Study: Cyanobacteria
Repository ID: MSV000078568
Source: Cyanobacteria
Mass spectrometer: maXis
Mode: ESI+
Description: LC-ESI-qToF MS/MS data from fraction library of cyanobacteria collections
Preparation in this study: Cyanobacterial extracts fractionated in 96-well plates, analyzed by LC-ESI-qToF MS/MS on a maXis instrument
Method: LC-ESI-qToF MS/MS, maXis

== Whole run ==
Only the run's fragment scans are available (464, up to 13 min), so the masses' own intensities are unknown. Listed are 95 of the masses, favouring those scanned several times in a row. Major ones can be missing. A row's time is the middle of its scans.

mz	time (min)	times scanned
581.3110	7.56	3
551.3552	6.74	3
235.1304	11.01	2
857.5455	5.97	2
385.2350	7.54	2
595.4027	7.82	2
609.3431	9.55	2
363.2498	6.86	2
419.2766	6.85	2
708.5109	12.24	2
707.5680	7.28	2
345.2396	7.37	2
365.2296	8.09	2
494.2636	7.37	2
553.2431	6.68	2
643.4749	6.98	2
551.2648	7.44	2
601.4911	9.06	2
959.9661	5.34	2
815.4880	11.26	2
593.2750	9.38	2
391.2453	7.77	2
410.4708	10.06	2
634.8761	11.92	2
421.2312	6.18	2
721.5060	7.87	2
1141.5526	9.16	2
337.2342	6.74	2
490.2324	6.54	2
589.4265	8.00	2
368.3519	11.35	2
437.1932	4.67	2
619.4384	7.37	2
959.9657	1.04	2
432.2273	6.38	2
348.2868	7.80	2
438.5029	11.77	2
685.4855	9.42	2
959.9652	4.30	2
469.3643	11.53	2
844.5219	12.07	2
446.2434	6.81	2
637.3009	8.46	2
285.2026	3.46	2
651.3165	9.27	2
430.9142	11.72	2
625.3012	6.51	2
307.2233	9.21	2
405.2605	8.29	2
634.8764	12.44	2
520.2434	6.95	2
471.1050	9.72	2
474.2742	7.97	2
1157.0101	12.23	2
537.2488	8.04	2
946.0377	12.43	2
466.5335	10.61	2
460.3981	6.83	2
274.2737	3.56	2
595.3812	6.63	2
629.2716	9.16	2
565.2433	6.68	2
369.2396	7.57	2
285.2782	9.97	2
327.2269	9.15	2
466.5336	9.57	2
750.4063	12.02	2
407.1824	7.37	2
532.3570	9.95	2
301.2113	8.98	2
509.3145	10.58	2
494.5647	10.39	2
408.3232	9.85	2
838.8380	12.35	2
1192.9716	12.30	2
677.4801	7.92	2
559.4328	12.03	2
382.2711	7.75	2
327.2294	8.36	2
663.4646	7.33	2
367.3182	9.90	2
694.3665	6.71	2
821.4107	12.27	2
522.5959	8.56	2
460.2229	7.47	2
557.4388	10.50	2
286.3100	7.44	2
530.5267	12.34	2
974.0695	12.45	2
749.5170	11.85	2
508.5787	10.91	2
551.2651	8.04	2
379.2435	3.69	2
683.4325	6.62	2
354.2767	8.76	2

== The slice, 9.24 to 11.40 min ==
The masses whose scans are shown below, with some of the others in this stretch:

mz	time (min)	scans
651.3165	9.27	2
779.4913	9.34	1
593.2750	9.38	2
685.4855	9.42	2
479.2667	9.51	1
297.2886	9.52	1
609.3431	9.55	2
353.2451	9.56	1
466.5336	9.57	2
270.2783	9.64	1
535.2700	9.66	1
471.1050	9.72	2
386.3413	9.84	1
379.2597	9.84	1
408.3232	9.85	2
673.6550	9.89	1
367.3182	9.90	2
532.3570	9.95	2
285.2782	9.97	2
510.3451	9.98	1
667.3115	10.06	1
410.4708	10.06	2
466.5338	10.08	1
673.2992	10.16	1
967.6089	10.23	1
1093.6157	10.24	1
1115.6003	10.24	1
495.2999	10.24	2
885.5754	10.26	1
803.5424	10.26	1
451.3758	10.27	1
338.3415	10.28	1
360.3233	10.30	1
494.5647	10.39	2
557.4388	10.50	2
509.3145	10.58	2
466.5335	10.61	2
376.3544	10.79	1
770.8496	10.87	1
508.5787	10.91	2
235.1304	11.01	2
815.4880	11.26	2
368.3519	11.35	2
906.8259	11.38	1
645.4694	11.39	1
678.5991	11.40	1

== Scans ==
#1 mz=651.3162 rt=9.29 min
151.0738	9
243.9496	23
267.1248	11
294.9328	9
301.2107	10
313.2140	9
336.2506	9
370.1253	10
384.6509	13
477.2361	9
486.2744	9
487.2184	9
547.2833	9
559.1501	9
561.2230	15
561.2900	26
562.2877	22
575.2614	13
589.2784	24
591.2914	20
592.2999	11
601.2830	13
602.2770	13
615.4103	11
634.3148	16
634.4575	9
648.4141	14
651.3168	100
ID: C38H43N4O6+; most likely C38H42N4O6 as [M+H]+. No structure assigned. This scan alone may not settle the call.
Peak formulas, by exact mass: m/z 301.2107 C15H29N2O4+ | m/z 561.2230 C36H33O6+ loss of C2H10N4 | m/z 562.2877 C32H40N3O6+ loss of C6H3N | m/z 575.2614 C35H35N4O4+ loss of C3H8O2 | m/z 589.2784 C36H37N4O4+ loss of C2H6O2 | m/z 591.2914 C36H39N4O4+ loss of C2H4O2 | m/z 601.2830 C37H37N4O4+ | m/z 651.3168 C38H43N4O6+ (precursor)

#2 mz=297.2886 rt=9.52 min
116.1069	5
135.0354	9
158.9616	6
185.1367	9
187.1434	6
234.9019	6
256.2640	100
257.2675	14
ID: Best ion formula, uncertain: C18H37N2O+. This scan alone may not settle the call.
Peak formulas, by exact mass: m/z 116.1069 C6H14NO+ loss of C12H23N | m/z 256.2640 C16H34NO+ loss of C2H3N

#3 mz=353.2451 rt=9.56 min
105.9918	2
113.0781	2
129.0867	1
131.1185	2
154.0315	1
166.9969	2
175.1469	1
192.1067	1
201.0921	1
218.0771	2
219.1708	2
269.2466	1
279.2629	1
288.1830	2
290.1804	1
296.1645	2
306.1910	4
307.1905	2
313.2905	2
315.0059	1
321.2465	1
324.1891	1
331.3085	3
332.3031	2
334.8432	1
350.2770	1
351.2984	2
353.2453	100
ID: The ion is C22H34NaO2+. Another ion of the same compound would help confirm this.

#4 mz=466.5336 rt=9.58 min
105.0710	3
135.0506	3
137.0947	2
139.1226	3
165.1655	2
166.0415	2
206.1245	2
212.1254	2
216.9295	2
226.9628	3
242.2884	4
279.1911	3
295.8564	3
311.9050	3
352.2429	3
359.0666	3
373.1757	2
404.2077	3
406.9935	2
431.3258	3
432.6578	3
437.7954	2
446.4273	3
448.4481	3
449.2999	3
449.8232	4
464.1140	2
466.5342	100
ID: Best ion formula, uncertain: C32H68N+. This scan alone may not settle the call.

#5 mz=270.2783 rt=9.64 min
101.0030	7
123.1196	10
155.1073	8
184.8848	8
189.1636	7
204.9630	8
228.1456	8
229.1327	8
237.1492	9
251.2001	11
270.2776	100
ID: Best ion formula, uncertain: C17H36NO+. This scan alone may not settle the call.

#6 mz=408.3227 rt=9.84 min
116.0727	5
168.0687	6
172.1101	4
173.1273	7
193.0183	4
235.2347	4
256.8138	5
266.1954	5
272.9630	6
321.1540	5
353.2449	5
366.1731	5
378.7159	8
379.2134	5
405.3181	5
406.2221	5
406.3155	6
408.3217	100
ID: The ion is C26H43NNaO+. Another ion of the same compound would help confirm this.

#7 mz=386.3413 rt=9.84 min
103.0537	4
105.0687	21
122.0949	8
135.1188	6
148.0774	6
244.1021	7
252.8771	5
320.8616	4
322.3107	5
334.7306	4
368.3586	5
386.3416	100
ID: The ion is C26H44NO+.
Peak formulas, by exact mass: m/z 103.0537 C8H7+ | m/z 105.0687 C8H9+ | m/z 122.0949 C8H12N+ | m/z 148.0774 C9H10NO+ | m/z 322.3107 C21H40NO+ loss of C5H4 | m/z 386.3416 C26H44NO+ (precursor)

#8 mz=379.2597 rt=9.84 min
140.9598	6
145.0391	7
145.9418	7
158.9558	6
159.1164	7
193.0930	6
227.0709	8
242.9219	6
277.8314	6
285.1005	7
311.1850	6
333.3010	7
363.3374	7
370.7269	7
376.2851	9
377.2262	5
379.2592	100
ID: Best ion formula, uncertain: C24H36NaO2+. Another ion of the same compound would help confirm this.

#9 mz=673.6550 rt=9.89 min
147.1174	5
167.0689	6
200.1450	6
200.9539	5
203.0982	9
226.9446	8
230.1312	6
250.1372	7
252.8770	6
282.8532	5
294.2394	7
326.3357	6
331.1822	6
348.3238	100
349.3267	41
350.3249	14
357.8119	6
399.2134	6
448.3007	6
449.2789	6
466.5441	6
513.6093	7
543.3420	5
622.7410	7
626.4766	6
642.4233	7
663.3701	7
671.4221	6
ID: [2M+Na]+ of C21H43NO; a weak lead is amylamine-C16:0, CCCCCCCCCCCCCCCC(=O)NCCCCC or something close to it. Another ion of the same compound would help confirm this.
Peak formulas, by exact mass: m/z 147.1174 C11H15+

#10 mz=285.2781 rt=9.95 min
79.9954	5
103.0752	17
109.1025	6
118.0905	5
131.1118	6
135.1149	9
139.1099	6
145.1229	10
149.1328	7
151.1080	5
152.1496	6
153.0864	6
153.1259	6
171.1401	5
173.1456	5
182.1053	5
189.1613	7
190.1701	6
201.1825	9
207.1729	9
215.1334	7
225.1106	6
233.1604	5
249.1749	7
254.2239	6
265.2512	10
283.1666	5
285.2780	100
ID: Best ion formula, uncertain: C18H37O2+.

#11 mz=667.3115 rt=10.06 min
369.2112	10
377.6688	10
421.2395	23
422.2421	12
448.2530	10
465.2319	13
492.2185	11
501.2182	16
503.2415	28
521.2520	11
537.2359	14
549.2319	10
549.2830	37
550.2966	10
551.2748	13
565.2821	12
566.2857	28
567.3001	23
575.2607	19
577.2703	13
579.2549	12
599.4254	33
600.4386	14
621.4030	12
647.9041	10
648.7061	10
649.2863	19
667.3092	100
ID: C38H43N4O7+; most likely C38H42N4O7 as [M+H]+. No structure assigned. This scan alone may not settle the call.
Peak formulas, by exact mass: m/z 422.2421 C25H32N3O3+ | m/z 448.2530 C28H34NO4+ | m/z 565.2821 C34H37N4O4+ loss of C4H6O3 | m/z 575.2607 C35H35N4O4+ loss of C3H8O3 | m/z 667.3092 C38H43N4O7+ (precursor)
Ranked candidates for C38H42N4O7 [M+H]+: C=Cc1c(C)c2cc3nc(c4c5nc(cc6[nH]c(cc1[nH]2)c(C)c6CC)C(C)=C5C(=O)OC4(O)C(=O)OCC)C(CCC(=O)OCC)C3C: 0.32 | COC(=O)CCC1=C(C)C2=NC1=CC1=NC(=Cc3[nH]c(c(=C(C)O)c3C)=CC3=NC(=C2)C(CCC(=O)OC)=C3C)C(C)=C1CCC(=O)OC: 0.04 | CCOC(=O)CC(O)=c1c(C)c2[nH]c1=CC1=NC(=CC3=NC(=CC4=NC(=C2)C(C)=C4CCC(=O)OC)C(CCC(=O)OC)=C3C)C(C)=C1C: 0.03 | not listed: 0.61

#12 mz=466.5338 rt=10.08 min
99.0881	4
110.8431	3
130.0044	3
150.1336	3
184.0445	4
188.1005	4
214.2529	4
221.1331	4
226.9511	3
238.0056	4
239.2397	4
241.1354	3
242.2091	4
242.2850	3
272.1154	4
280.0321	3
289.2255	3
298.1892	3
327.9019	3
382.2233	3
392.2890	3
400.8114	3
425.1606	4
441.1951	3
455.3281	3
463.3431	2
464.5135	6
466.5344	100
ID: Best ion formula, uncertain: C32H68N+. This scan alone may not settle the call.

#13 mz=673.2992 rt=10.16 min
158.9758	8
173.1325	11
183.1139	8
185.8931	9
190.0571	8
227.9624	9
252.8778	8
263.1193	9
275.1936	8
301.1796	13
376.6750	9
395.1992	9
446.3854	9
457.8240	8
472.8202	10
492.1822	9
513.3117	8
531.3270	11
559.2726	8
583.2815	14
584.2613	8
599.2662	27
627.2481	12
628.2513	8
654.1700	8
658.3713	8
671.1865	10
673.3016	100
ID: C38H42N4NaO6+; most likely C38H42N4O6 as [M+Na]+. No structure assigned. This scan alone may not settle the call.
Peak formulas, by exact mass: m/z 173.1325 C13H17+ | m/z 190.0571 C7H9N3NaO2+ | m/z 275.1936 C13H27N2O4+ | m/z 627.2481 C37H36N2NaO6+ loss of CH6N2 | m/z 673.3016 C38H42N4NaO6+ (precursor)

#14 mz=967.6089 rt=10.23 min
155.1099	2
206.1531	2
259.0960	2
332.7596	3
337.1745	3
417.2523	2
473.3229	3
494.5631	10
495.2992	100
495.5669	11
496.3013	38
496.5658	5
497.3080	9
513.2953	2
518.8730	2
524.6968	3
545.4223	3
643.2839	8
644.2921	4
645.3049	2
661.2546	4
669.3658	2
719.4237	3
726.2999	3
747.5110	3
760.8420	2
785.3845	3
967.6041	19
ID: C58H90NaO6P2+; most likely C29H45O3P as [2M+Na]+. No structure assigned. Another ion of the same compound would help confirm this.

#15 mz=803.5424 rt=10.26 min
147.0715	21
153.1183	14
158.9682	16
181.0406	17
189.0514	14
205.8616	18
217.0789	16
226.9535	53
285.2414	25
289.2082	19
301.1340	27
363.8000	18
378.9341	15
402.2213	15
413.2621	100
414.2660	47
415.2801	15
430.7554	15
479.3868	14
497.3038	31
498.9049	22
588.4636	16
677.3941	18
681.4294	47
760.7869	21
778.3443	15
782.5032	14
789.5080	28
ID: The ion is C48H76NaO8+. This scan alone may not settle the call.

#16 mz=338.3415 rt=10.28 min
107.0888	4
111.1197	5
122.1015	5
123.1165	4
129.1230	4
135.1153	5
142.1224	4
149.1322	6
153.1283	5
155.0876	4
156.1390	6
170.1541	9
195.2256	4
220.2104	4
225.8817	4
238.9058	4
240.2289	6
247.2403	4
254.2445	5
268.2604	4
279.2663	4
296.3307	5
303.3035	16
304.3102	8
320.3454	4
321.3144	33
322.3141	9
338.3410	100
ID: C22H44NO+; most likely C22H43NO as [M+H]+. No structure assigned.
Peak formulas, by exact mass: m/z 123.1165 C9H15+ | m/z 135.1153 C10H15+ | m/z 142.1224 C8H16NO+ loss of C14H28 | m/z 149.1322 C11H17+ | m/z 153.1283 C10H17O+ loss of C12H27N | m/z 156.1390 C9H18NO+ loss of C13H26 | m/z 170.1541 C10H20NO+ loss of C12H24 | m/z 268.2604 C17H34NO+ loss of C5H10 | m/z 279.2663 C19H35O+ loss of C3H9N | m/z 296.3307 C20H42N+ loss of C2H2O | m/z 303.3035 C22H39+ loss of H2O + NH3 | m/z 321.3144 C22H41O+ loss of NH3 | m/z 338.3410 C22H44NO+ (precursor)

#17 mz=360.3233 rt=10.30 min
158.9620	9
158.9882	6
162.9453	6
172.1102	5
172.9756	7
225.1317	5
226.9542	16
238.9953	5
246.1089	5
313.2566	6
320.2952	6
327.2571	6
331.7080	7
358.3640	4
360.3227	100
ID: Appears at about the same time as scan 16, and together they fit one molecule, C22H43NO, as [M+H]+ there and [M+Na]+ here. The ion is then C22H43NNaO+.

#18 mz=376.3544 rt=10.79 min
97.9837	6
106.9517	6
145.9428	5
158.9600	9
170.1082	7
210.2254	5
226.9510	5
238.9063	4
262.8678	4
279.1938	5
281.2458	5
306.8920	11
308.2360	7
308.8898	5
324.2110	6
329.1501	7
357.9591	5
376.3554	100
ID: Best ion formula, uncertain: C23H47NNaO+. Another ion of the same compound would help confirm this.

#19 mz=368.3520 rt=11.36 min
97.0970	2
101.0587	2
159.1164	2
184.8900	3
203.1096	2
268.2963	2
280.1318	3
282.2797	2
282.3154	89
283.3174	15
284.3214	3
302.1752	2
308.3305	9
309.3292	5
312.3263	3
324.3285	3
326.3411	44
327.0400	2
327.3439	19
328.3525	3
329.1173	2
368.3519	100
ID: The ion is C23H46NO2+.
Peak formulas, by exact mass: m/z 282.3154 C19H40N+ loss of C4H6O2 | m/z 308.3305 C21H42N+ loss of C2H4O2 | m/z 326.3411 C21H44NO+ loss of C2H2O | m/z 368.3519 C23H46NO2+ (precursor)

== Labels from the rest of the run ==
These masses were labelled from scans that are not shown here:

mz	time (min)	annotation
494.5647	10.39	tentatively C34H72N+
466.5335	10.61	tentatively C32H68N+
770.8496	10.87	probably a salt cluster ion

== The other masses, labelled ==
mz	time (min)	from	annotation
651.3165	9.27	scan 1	probably C38H42N4O6 [M+H]+
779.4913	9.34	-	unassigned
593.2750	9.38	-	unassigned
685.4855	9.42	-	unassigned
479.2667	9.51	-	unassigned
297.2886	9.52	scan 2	tentatively C18H37N2O+
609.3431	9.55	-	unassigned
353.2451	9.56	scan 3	probably C22H34NaO2+
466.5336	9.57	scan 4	tentatively C32H68N+
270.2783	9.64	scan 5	tentatively C17H36NO+
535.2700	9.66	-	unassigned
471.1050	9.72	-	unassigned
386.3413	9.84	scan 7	C26H44NO+
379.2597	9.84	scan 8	tentatively C24H36NaO2+
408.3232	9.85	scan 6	probably C26H43NNaO+
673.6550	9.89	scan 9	tentatively amylamine-C16:0 or an isomer, C21H43NO [2M+Na]+, usually a lab contaminant
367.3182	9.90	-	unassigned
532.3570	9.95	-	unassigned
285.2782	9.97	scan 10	tentatively C18H37O2+
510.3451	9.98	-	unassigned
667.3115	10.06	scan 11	probably C38H42N4O7 [M+H]+
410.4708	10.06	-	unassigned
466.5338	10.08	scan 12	tentatively C32H68N+
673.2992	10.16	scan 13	probably C38H42N4O6 [M+Na]+
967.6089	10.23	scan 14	probably C29H45O3P [2M+Na]+
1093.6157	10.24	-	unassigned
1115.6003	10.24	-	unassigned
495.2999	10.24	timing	probably [M+Na]+ of the molecule that gives 967.6089 (C29H45O3P)
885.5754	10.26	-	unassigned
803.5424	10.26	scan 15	probably C48H76NaO8+
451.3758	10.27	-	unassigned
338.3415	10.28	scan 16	probably C22H43NO [M+H]+
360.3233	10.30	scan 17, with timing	probably [M+Na]+ of the molecule that gives 338.3415 (C22H43NO)
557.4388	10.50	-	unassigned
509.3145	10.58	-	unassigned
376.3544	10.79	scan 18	tentatively C23H47NNaO+
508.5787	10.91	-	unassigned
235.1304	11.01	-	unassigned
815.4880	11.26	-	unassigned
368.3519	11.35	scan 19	C23H46NO2+
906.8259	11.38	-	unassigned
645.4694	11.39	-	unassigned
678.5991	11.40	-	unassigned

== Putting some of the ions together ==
- At 10.23 min, 2 masses probably come from one molecule, C29H45O3P: 967.6089 [2M+Na]+ and 495.2999 [M+Na]+.
- At 10.28 min, 2 masses probably come from one molecule, C22H43NO: 338.3415 [M+H]+ and 360.3233 [M+Na]+.